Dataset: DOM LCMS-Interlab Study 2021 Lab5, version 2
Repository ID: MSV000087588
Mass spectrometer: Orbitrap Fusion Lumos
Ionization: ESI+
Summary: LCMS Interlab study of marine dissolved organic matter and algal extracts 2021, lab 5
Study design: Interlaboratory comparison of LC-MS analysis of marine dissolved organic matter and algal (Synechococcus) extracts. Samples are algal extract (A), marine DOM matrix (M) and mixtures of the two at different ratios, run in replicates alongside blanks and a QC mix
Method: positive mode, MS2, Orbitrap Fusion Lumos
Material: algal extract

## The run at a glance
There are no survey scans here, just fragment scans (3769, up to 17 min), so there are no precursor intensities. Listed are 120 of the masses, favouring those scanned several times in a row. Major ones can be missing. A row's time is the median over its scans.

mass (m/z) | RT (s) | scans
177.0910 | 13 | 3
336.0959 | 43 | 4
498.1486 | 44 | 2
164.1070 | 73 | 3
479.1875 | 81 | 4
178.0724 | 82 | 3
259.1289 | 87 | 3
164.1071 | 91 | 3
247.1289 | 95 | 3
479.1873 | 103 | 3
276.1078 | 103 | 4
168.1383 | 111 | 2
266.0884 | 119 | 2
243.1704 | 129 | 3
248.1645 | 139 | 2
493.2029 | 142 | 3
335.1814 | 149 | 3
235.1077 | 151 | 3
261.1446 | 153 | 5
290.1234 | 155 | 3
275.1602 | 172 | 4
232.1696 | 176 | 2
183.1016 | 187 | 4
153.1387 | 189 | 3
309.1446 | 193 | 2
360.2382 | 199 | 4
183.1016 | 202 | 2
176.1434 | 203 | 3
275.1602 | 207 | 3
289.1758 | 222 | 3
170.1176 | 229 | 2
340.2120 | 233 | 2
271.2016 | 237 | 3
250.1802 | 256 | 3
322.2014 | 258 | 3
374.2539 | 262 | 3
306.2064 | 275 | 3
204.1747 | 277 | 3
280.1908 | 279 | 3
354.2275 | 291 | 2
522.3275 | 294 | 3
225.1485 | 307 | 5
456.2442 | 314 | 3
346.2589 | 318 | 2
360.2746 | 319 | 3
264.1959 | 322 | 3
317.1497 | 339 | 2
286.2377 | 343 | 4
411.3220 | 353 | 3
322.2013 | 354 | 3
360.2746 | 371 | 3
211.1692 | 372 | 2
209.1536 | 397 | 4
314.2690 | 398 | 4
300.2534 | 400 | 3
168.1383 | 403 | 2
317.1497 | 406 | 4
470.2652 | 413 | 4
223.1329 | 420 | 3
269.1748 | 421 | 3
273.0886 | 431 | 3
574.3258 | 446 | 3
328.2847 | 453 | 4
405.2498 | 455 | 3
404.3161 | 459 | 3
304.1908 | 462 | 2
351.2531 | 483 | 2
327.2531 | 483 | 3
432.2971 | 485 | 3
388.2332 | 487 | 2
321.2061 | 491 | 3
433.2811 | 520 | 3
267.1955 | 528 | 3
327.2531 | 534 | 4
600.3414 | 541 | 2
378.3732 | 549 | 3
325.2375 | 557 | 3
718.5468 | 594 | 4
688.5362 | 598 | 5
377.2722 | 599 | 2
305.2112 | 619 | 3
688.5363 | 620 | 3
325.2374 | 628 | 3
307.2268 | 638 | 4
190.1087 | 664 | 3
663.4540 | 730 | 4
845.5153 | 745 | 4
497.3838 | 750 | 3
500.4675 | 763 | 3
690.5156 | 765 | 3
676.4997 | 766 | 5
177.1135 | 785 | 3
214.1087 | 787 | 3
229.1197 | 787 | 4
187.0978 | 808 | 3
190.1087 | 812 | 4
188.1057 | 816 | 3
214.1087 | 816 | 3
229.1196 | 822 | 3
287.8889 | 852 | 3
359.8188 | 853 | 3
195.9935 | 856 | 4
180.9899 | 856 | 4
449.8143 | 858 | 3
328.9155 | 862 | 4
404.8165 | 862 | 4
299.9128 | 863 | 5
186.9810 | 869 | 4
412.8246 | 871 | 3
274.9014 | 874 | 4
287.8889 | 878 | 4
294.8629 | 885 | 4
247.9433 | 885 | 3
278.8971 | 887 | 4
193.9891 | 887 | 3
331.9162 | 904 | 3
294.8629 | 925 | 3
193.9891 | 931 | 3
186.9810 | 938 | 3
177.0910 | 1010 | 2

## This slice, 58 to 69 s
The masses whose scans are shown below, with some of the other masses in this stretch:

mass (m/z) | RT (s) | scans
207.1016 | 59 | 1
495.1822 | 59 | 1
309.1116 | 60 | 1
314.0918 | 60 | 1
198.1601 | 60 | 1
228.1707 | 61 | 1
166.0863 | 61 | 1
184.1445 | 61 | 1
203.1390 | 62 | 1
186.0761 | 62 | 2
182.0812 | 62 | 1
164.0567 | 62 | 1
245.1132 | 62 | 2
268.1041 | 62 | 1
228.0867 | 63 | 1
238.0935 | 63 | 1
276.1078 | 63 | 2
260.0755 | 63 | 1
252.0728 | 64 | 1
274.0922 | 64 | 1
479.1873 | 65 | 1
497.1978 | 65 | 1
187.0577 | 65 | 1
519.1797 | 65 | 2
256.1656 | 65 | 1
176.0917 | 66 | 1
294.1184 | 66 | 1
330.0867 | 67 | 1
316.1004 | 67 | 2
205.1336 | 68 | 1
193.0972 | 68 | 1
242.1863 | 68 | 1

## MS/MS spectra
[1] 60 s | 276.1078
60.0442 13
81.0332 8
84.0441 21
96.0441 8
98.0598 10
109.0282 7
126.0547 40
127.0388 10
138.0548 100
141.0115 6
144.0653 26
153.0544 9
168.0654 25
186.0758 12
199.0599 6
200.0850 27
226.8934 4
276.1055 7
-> Ion formula C11H18NO7+; adduct and structure open. (p = 1.00).
Annotated peaks: 276.1055 C11H18NO7+ (precursor); 199.0599 C9H11O5+ loss of C2H7NO2; 186.0758 C8H12NO4+ loss of C3H6O3; 168.0654 C8H10NO3+ loss of C3H8O4; 153.0544 C8H9O3+ loss of C3H9NO4; 144.0653 C6H10NO3+ loss of C5H8O4; 138.0548 C7H8NO2+ loss of C4H10O5; 127.0388 C6H7O3+ loss of C5H11NO4; 126.0547 C6H8NO2+ loss of C5H10O5; 109.0282 C6H5O2+ loss of C5H13NO5; 98.0598 C5H8NO+ loss of C6H10O6; 96.0441 C5H6NO+ loss of C6H12O6; 84.0441 C4H6NO+ loss of C7H12O6; 81.0332 C5H5O+ loss of C6H13NO6; 60.0442 C2H6NO+

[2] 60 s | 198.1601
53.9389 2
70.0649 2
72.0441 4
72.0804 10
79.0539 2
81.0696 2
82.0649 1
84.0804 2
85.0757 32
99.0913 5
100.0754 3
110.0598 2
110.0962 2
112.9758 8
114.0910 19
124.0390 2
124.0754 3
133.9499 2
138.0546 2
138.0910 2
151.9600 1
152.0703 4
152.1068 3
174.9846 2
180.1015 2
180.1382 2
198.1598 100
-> Likely formula C10H19N3O ([M+H]+, ion C10H20N3O+). (p = 0.77).
Annotated peaks: 198.1598 C10H20N3O+ (precursor); 152.1068 C9H14NO+ loss of CH6N2; 138.0910 C8H12NO+ loss of C2H8N2; 124.0754 C7H10NO+ loss of C3H10N2; 114.0910 C6H12NO+ loss of C4H8N2; 110.0962 C7H12N+ loss of C3H8N2O; 110.0598 C6H8NO+ loss of C4H12N2; 100.0754 C5H10NO+ loss of C5H10N2; 99.0913 C5H11N2+ loss of C5H9NO; 85.0757 C4H9N2+ loss of C6H11NO; 84.0804 C5H10N+ loss of C5H10N2O; 82.0649 C5H8N+ loss of C5H12N2O; 81.0696 C6H9+ loss of C4H11N3O; 79.0539 C6H7+ loss of C4H13N3O; 72.0804 C4H10N+ loss of C6H10N2O; 72.0441 C3H6NO+ loss of C7H14N2; 70.0649 C4H8N+ loss of C6H12N2O

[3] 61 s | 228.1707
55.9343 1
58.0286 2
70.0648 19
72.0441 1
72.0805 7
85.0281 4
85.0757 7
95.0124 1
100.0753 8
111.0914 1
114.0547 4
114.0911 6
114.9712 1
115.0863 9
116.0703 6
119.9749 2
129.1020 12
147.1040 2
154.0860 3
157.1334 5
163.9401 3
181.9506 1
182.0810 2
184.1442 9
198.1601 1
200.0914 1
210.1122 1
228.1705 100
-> Best ion formula, uncertain: C11H22N3O2+. This spectrum alone may not be enough to confirm it. (p = 0.73).
Annotated peaks: 228.1705 C11H22N3O2+ (precursor); 198.1601 C10H20N3O+ loss of CH2O; 184.1442 C9H18N3O+ loss of C2H4O; 157.1334 C8H17N2O+ loss of C3H5NO; 154.0860 C8H12NO2+ loss of C3H10N2; 147.1040 C10H13N+•; 129.1020 C6H13N2O+ loss of C5H9NO; 116.0703 C5H10NO2+ loss of C6H12N2; 115.0863 C5H11N2O+ loss of C6H11NO; 114.0911 C6H12NO+ loss of C5H10N2O; 114.0547 C5H8NO2+ loss of C6H14N2; 111.0914 C6H11N2+ loss of C5H11NO2; 100.0753 C5H10NO+ loss of C6H12N2O; 95.0124 C5H3O2+; 85.0757 C4H9N2+ loss of C7H13NO2; 85.0281 C4H5O2+ loss of C7H17N3; 72.0805 C4H10N+ loss of C7H12N2O2; 72.0441 C3H6NO+ loss of C8H16N2O; 70.0648 C4H8N+ loss of C7H14N2O2; 58.0286 C2H4NO+ loss of C9H18N2O

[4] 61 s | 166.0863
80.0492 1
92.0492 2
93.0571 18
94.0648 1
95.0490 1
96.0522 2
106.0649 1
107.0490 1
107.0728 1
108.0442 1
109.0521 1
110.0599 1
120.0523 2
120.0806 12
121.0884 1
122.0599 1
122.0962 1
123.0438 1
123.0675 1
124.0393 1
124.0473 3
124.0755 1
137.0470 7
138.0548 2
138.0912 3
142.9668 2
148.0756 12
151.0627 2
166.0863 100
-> Ion formula C9H12NO2+; adduct and structure open. (p = 1.00). Class: Pyridines and derivatives.
Annotated peaks: 166.0863 C9H12NO2+ (precursor); 148.0756 C9H10NO+ loss of H2O; 138.0912 C8H12NO+ loss of CO; 138.0548 C7H8NO2+ loss of C2H4; 137.0470 C7H7NO2+•; 124.0755 C7H10NO+ loss of C2H2O; 124.0393 C6H6NO2+ loss of C3H6; 123.0438 C7H7O2+ loss of C2H5N; 122.0962 C8H12N+ loss of CO2; 122.0599 C7H8NO+ loss of C2H4O; 120.0806 C8H10N+ loss of CH2O2; 110.0599 C6H8NO+ loss of C3H4O; 108.0442 C6H6NO+ loss of C3H6O; 107.0490 C7H7O+ loss of C2H5NO; 106.0649 C7H8N+ loss of C2H4O2; 95.0490 C6H7O+ loss of C3H5NO; 94.0648 C6H8N+ loss of C3H4O2; 93.0571 C6H7N+•; 92.0492 C6H6N+ loss of C3H6O2; 80.0492 C5H6N+ loss of C4H6O2

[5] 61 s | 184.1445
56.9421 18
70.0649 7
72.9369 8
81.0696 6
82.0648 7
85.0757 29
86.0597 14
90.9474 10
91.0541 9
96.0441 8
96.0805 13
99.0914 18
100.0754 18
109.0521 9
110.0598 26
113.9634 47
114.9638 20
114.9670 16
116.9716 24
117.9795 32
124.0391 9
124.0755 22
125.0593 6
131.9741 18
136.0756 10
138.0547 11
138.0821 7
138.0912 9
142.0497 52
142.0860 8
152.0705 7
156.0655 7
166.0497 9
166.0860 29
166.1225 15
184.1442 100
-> Best ion formula, uncertain: C9H18N3O+. This spectrum alone may not be enough to confirm it.

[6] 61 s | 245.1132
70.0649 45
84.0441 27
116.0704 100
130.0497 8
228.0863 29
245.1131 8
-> Ion formula C10H17N2O5+; adduct and structure open. (p = 1.00).
Annotated peaks: 245.1131 C10H17N2O5+ (precursor); 228.0863 C10H14NO5+ loss of NH3; 130.0497 C5H8NO3+ loss of C5H9NO2; 116.0704 C5H10NO2+ loss of C5H7NO3; 84.0441 C4H6NO+ loss of C6H11NO4; 70.0649 C4H8N+ loss of C6H9NO5

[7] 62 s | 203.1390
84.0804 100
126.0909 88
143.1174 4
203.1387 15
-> Ion formula C9H19N2O3+; adduct and structure open. (p = 1.00).
Annotated peaks: 203.1387 C9H19N2O3+ (precursor); 143.1174 C7H15N2O+ loss of C2H4O2; 126.0909 C7H12NO+ loss of C2H7NO2; 84.0804 C5H10N+ loss of C4H9NO3

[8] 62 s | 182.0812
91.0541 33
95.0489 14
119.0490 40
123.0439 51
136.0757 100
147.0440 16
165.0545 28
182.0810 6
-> Neutral formula C9H11NO3 ([M+H]+); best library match Tyrosine, SMILES NC(Cc1ccc(O)cc1)C(=O)O.
Annotated peaks: 182.0810 C9H12NO3+ (precursor); 165.0545 C9H9O3+ loss of NH3; 147.0440 C9H7O2+ loss of H2O + NH3; 136.0757 C8H10NO+ loss of CH2O2; 123.0439 C7H7O2+ loss of C2H5NO; 119.0490 C8H7O+ loss of CH5NO2; 95.0489 C6H7O+ loss of C3H5NO2; 91.0541 C7H7+ loss of C2H5NO3

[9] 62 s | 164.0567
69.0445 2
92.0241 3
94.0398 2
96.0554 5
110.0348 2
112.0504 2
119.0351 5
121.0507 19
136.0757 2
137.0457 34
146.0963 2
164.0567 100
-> Pterin, C6H5N5O, [M+H]+, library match (level 2). SMILES N=c1nc(O)c2nccnc2[nH]1.
Annotated peaks: 164.0567 C6H6N5O+ (precursor); 137.0457 C5H5N4O+ loss of HCN; 121.0507 C5H5N4+ loss of HNCO; 119.0351 C5H3N4+ loss of CH3NO; 110.0348 C4H4N3O+ loss of C2H2N2; 96.0554 C4H6N3+ loss of C2N2O; 94.0398 C4H4N3+ loss of C2H2N2O; 92.0241 C4H2N3+ loss of C2H4N2O; 69.0445 C3H5N2+ loss of C3HN3O

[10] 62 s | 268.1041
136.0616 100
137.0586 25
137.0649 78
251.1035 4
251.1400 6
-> [M+H]+ of C10H13N5O4; a weak lead is Adenosine, Nc1ncnc2c1ncn2C1OC(CO)C(O)C1O or something close to it. (p = 0.69).
Annotated peaks: 136.0616 C5H6N5+ loss of C5H8O4
Chance of each structure for C10H13N5O4 [M+H]+: Adenosine, Nc1ncnc2c1ncn2C1OC(CO)C(O)C1O: 11%; 2-(6-aminopurin-9-yl)oxane-3,4,5-triol, Nc1ncnc2c1ncn2C1OCC(O)C(O)C1O: 6%; 2-(hydroxymethyl)-5-(2-imino-1H-purin-9-yl)oxolane-3,4-diol, N=c1nc2c(c[nH]1)ncn2C1OC(CO)C(O)C1O: 5%; not listed: 78%

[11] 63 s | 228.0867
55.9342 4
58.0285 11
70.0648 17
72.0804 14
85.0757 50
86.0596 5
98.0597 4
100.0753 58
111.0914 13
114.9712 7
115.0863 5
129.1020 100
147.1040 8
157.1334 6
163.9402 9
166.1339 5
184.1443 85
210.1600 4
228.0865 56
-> Ion formula C10H14NO5+; adduct and structure open. Another ion of the same compound would help confirm this.

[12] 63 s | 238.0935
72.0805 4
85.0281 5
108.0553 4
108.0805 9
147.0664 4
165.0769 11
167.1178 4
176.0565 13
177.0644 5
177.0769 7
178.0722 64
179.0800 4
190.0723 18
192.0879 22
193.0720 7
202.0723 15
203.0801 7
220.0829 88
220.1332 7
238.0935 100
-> Likely formula C9H11N5O3 ([M+H]+, ion C9H12N5O3+). (p = 0.96).
Annotated peaks: 238.0935 C9H12N5O3+ (precursor); 220.0829 C9H10N5O2+ loss of H2O; 202.0723 C9H8N5O+ loss of 2 H2O; 193.0720 C8H9N4O2+ loss of CH3NO; 192.0879 C8H10N5O+ loss of CH2O2; 190.0723 C8H8N5O+ loss of CH4O2; 178.0722 C7H8N5O+ loss of C2H4O2; 177.0769 C8H9N4O+ loss of CH3NO2; 176.0565 C7H6N5O+ loss of C2H6O2; 165.0769 C7H9N4O+ loss of C2H3NO2; 147.0664 C7H7N4+ loss of C2H5NO3; 108.0805 C7H10N+ loss of C2H2N4O3; 108.0553 C5H6N3+ loss of C4H6N2O3; 85.0281 C4H5O2+ loss of C5H7N5O
Chance of each structure for C9H11N5O3 [M+H]+: Biopterin, CC(O)C(O)c1cnc2[nH]c(=N)nc(O)c2n1: 25%; 2-amino-6-(2,3-dihydroxypropyl)-3H-pteridin-4-one, Nc1nc2ncc(CC(O)CO)nc2c(=O)[nH]1 (in silico): 6%; not listed: 69%

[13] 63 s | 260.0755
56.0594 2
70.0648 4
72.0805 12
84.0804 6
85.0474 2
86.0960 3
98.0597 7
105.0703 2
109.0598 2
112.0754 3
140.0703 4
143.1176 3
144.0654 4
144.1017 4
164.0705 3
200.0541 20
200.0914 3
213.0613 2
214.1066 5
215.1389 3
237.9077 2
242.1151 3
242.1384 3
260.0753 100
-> Elutes with scan 12, and the two masses fit one molecule, C9H11N5O3, as [M+H]+ there and [M+Na]+ here. So this ion is probably C9H11N5NaO3+.
Annotated peaks: 260.0753 C9H11N5NaO3+ (precursor); 213.0613 C8H8N5NaO+•; 200.0541 C7H7N5NaO+ loss of C2H4O2; 144.0654 C6H10NO3+ loss of C3HN4Na; 140.0703 C7H10NO2+ loss of C2HN4NaO; 112.0754 C6H10NO+ loss of C3HN4NaO2; 98.0597 C5H8NO+ loss of C4H3N4NaO2; 84.0804 C5H10N+ loss of C4HN4NaO3; 70.0648 C4H8N+ loss of C5H3N4NaO3

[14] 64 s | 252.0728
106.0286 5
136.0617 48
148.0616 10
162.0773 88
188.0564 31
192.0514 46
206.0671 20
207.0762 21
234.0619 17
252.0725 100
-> Tentatively 2-(9H-purin-6-ylamino)butanedioic acid, O=C(O)CC(Nc1ncnc2[nH]cnc12)C(=O)O (C9H9N5O4, [M+H]+). (p = 0.70).
Annotated peaks: 252.0725 C9H10N5O4+ (precursor); 234.0619 C9H8N5O3+ loss of H2O; 206.0671 C8H8N5O2+ loss of CH2O2; 192.0514 C7H6N5O2+ loss of C2H4O2; 188.0564 C8H6N5O+ loss of CH2O2 + H2O; 162.0773 C7H8N5+ loss of C2H2O4; 148.0616 C6H6N5+ loss of C3H4O4; 136.0617 C5H6N5+ loss of C4H4O4; 106.0286 C6H4NO+ loss of C3H6N4O3
Chance of each structure for C9H9N5O4 [M+H]+: 2-(9H-purin-6-ylamino)butanedioic acid, O=C(O)CC(Nc1ncnc2[nH]cnc12)C(=O)O: 70%; not listed: 30%

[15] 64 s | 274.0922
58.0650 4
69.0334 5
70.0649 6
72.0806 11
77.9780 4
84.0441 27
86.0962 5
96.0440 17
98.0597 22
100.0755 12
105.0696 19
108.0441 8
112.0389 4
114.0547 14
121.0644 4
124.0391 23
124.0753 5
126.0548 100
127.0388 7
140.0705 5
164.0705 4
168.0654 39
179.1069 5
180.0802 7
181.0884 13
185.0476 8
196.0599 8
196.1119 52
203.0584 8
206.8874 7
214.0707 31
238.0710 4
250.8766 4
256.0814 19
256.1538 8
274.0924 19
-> Ion formula C11H16NO7+; adduct and structure open. (p = 0.99).
Annotated peaks: 274.0924 C11H16NO7+ (precursor); 256.0814 C11H14NO6+ loss of H2O; 238.0710 C11H12NO5+ loss of 2 H2O; 214.0707 C9H12NO5+ loss of C2H4O2; 196.0599 C9H10NO4+ loss of C2H6O3; 168.0654 C8H10NO3+ loss of C3H6O4; 164.0705 C9H10NO2+ loss of C2H6O5; 140.0705 C7H10NO2+ loss of C4H6O5; 127.0388 C6H7O3+ loss of C5H9NO4; 126.0548 C6H8NO2+ loss of C5H8O5; 124.0753 C7H10NO+ loss of C4H6O6; 124.0391 C6H6NO2+ loss of C5H10O5; 121.0644 C8H9O+ loss of C3H7NO6; 114.0547 C5H8NO2+ loss of C6H8O5; 112.0389 C5H6NO2+ loss of C6H10O5; 108.0441 C6H6NO+ loss of C5H10O6; 105.0696 C8H9+ loss of C3H7NO7; 100.0755 C5H10NO+ loss of C6H6O6; 98.0597 C5H8NO+ loss of C6H8O6; 96.0440 C5H6NO+ loss of C6H10O6; 86.0962 C5H12N+ loss of C6H4O7; 84.0441 C4H6NO+ loss of C7H10O6; 72.0806 C4H10N+; 70.0649 C4H8N+; 69.0334 C4H5O+; 58.0650 C3H8N+

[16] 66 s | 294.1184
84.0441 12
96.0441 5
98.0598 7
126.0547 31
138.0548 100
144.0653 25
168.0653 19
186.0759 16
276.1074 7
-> Neutral formula C11H19NO8 ([M+H]+); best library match N-Acetylmuramic Acid, SMILES CC(O)=NC1C(O)OC(CO)C(O)C1OC(C)C(=O)O.
Annotated peaks: 276.1074 C11H18NO7+ loss of H2O; 186.0759 C8H12NO4+ loss of C3H8O4; 168.0653 C8H10NO3+; 144.0653 C6H10NO3+ loss of C5H10O5; 138.0548 C7H8NO2+; 126.0547 C6H8NO2+ loss of C5H12O6; 98.0598 C5H8NO+ loss of C6H12O7; 96.0441 C5H6NO+ loss of C6H14O7; 84.0441 C4H6NO+

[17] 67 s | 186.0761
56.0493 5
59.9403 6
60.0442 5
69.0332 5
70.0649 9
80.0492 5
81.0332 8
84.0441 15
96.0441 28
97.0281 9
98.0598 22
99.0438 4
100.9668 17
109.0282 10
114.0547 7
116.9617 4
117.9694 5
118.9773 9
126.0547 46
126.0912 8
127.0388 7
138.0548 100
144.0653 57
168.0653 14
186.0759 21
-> Ion formula C8H12NO4+; adduct and structure open. (p = 1.00).
Annotated peaks: 186.0759 C8H12NO4+ (precursor); 168.0653 C8H10NO3+ loss of H2O; 144.0653 C6H10NO3+ loss of C2H2O; 138.0548 C7H8NO2+ loss of CH4O2; 127.0388 C6H7O3+ loss of C2H5NO; 126.0547 C6H8NO2+ loss of C2H4O2; 114.0547 C5H8NO2+ loss of C3H4O2; 109.0282 C6H5O2+ loss of C2H7NO2; 99.0438 C5H7O2+ loss of C3H5NO2; 98.0598 C5H8NO+ loss of C3H4O3; 97.0281 C5H5O2+ loss of C3H7NO2; 96.0441 C5H6NO+ loss of C3H6O3; 84.0441 C4H6NO+ loss of C4H6O3; 81.0332 C5H5O+ loss of C3H7NO3; 80.0492 C5H6N+ loss of C3H6O4; 70.0649 C4H8N+ loss of C4H4O4; 69.0332 C4H5O+ loss of C4H7NO3; 60.0442 C2H6NO+ loss of C6H6O3; 56.0493 C3H6N+ loss of C5H6O4

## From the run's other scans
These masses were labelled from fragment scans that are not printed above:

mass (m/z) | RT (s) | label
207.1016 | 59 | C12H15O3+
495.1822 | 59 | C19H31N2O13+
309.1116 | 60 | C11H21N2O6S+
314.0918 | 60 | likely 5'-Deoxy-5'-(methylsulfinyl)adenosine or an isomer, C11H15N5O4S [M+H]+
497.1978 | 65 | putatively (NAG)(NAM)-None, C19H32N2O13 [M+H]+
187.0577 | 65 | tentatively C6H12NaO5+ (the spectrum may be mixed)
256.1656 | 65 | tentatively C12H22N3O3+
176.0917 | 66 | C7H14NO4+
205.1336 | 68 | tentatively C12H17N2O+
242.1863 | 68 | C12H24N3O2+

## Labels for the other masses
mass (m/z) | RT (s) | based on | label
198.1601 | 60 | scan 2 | probably C10H19N3O [M+H]+
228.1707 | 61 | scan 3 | tentatively C11H22N3O2+
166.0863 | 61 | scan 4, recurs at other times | C9H12NO2+ (perhaps background, or a peak's tail)
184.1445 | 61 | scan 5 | tentatively C9H18N3O+
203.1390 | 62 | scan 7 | C9H19N2O3+
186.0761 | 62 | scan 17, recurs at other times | C8H12NO4+ (perhaps background, or a peak's tail)
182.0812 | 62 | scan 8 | putatively Tyrosine, C9H11NO3 [M+H]+
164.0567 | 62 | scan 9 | putatively Pterin, C6H5N5O [M+H]+
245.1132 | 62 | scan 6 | C10H17N2O5+
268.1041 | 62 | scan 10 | tentatively Adenosine or an isomer, C10H13N5O4 [M+H]+
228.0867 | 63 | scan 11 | probably C10H14NO5+
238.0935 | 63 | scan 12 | probably C9H11N5O3 [M+H]+
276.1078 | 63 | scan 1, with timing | probably [M+H-H2O]+ of the molecule that gives 294.1184 (putatively N-Acetylmuramic Acid)
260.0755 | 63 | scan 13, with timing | probably [M+Na]+ of the molecule that gives 238.0935 (C9H11N5O3)
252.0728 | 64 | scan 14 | tentatively 2-(9H-purin-6-ylamino)butanedioic acid, C9H9N5O4 [M+H]+
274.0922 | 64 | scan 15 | C11H16NO7+
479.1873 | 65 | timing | probably [M+H-H2O]+ of the molecule that gives 497.1978 (putatively (NAG)(NAM)-None)
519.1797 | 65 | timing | probably [M+Na]+ of the molecule that gives 497.1978 (putatively (NAG)(NAM)-None)
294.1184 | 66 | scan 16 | putatively N-Acetylmuramic Acid, C11H19NO8 [M+H]+
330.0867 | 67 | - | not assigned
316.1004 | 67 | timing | probably [M+Na]+ of the molecule that gives 294.1184 (putatively N-Acetylmuramic Acid)
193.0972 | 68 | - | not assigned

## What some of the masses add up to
- At 63 s, 2 masses probably come from one molecule, C9H11N5O3: 238.0935 [M+H]+ and 260.0755 [M+Na]+.
- At 65 s, 3 masses probably come from one molecule, putatively (NAG)(NAM)-None (C19H32N2O13): 497.1978 [M+H]+, 519.1797 [M+Na]+ and 479.1873 [M+H-H2O]+.
- At 66 s, 3 masses probably come from one molecule, putatively N-Acetylmuramic Acid (C11H19NO8): 294.1184 [M+H]+, 316.1004 [M+Na]+ and 276.1078 [M+H-H2O]+.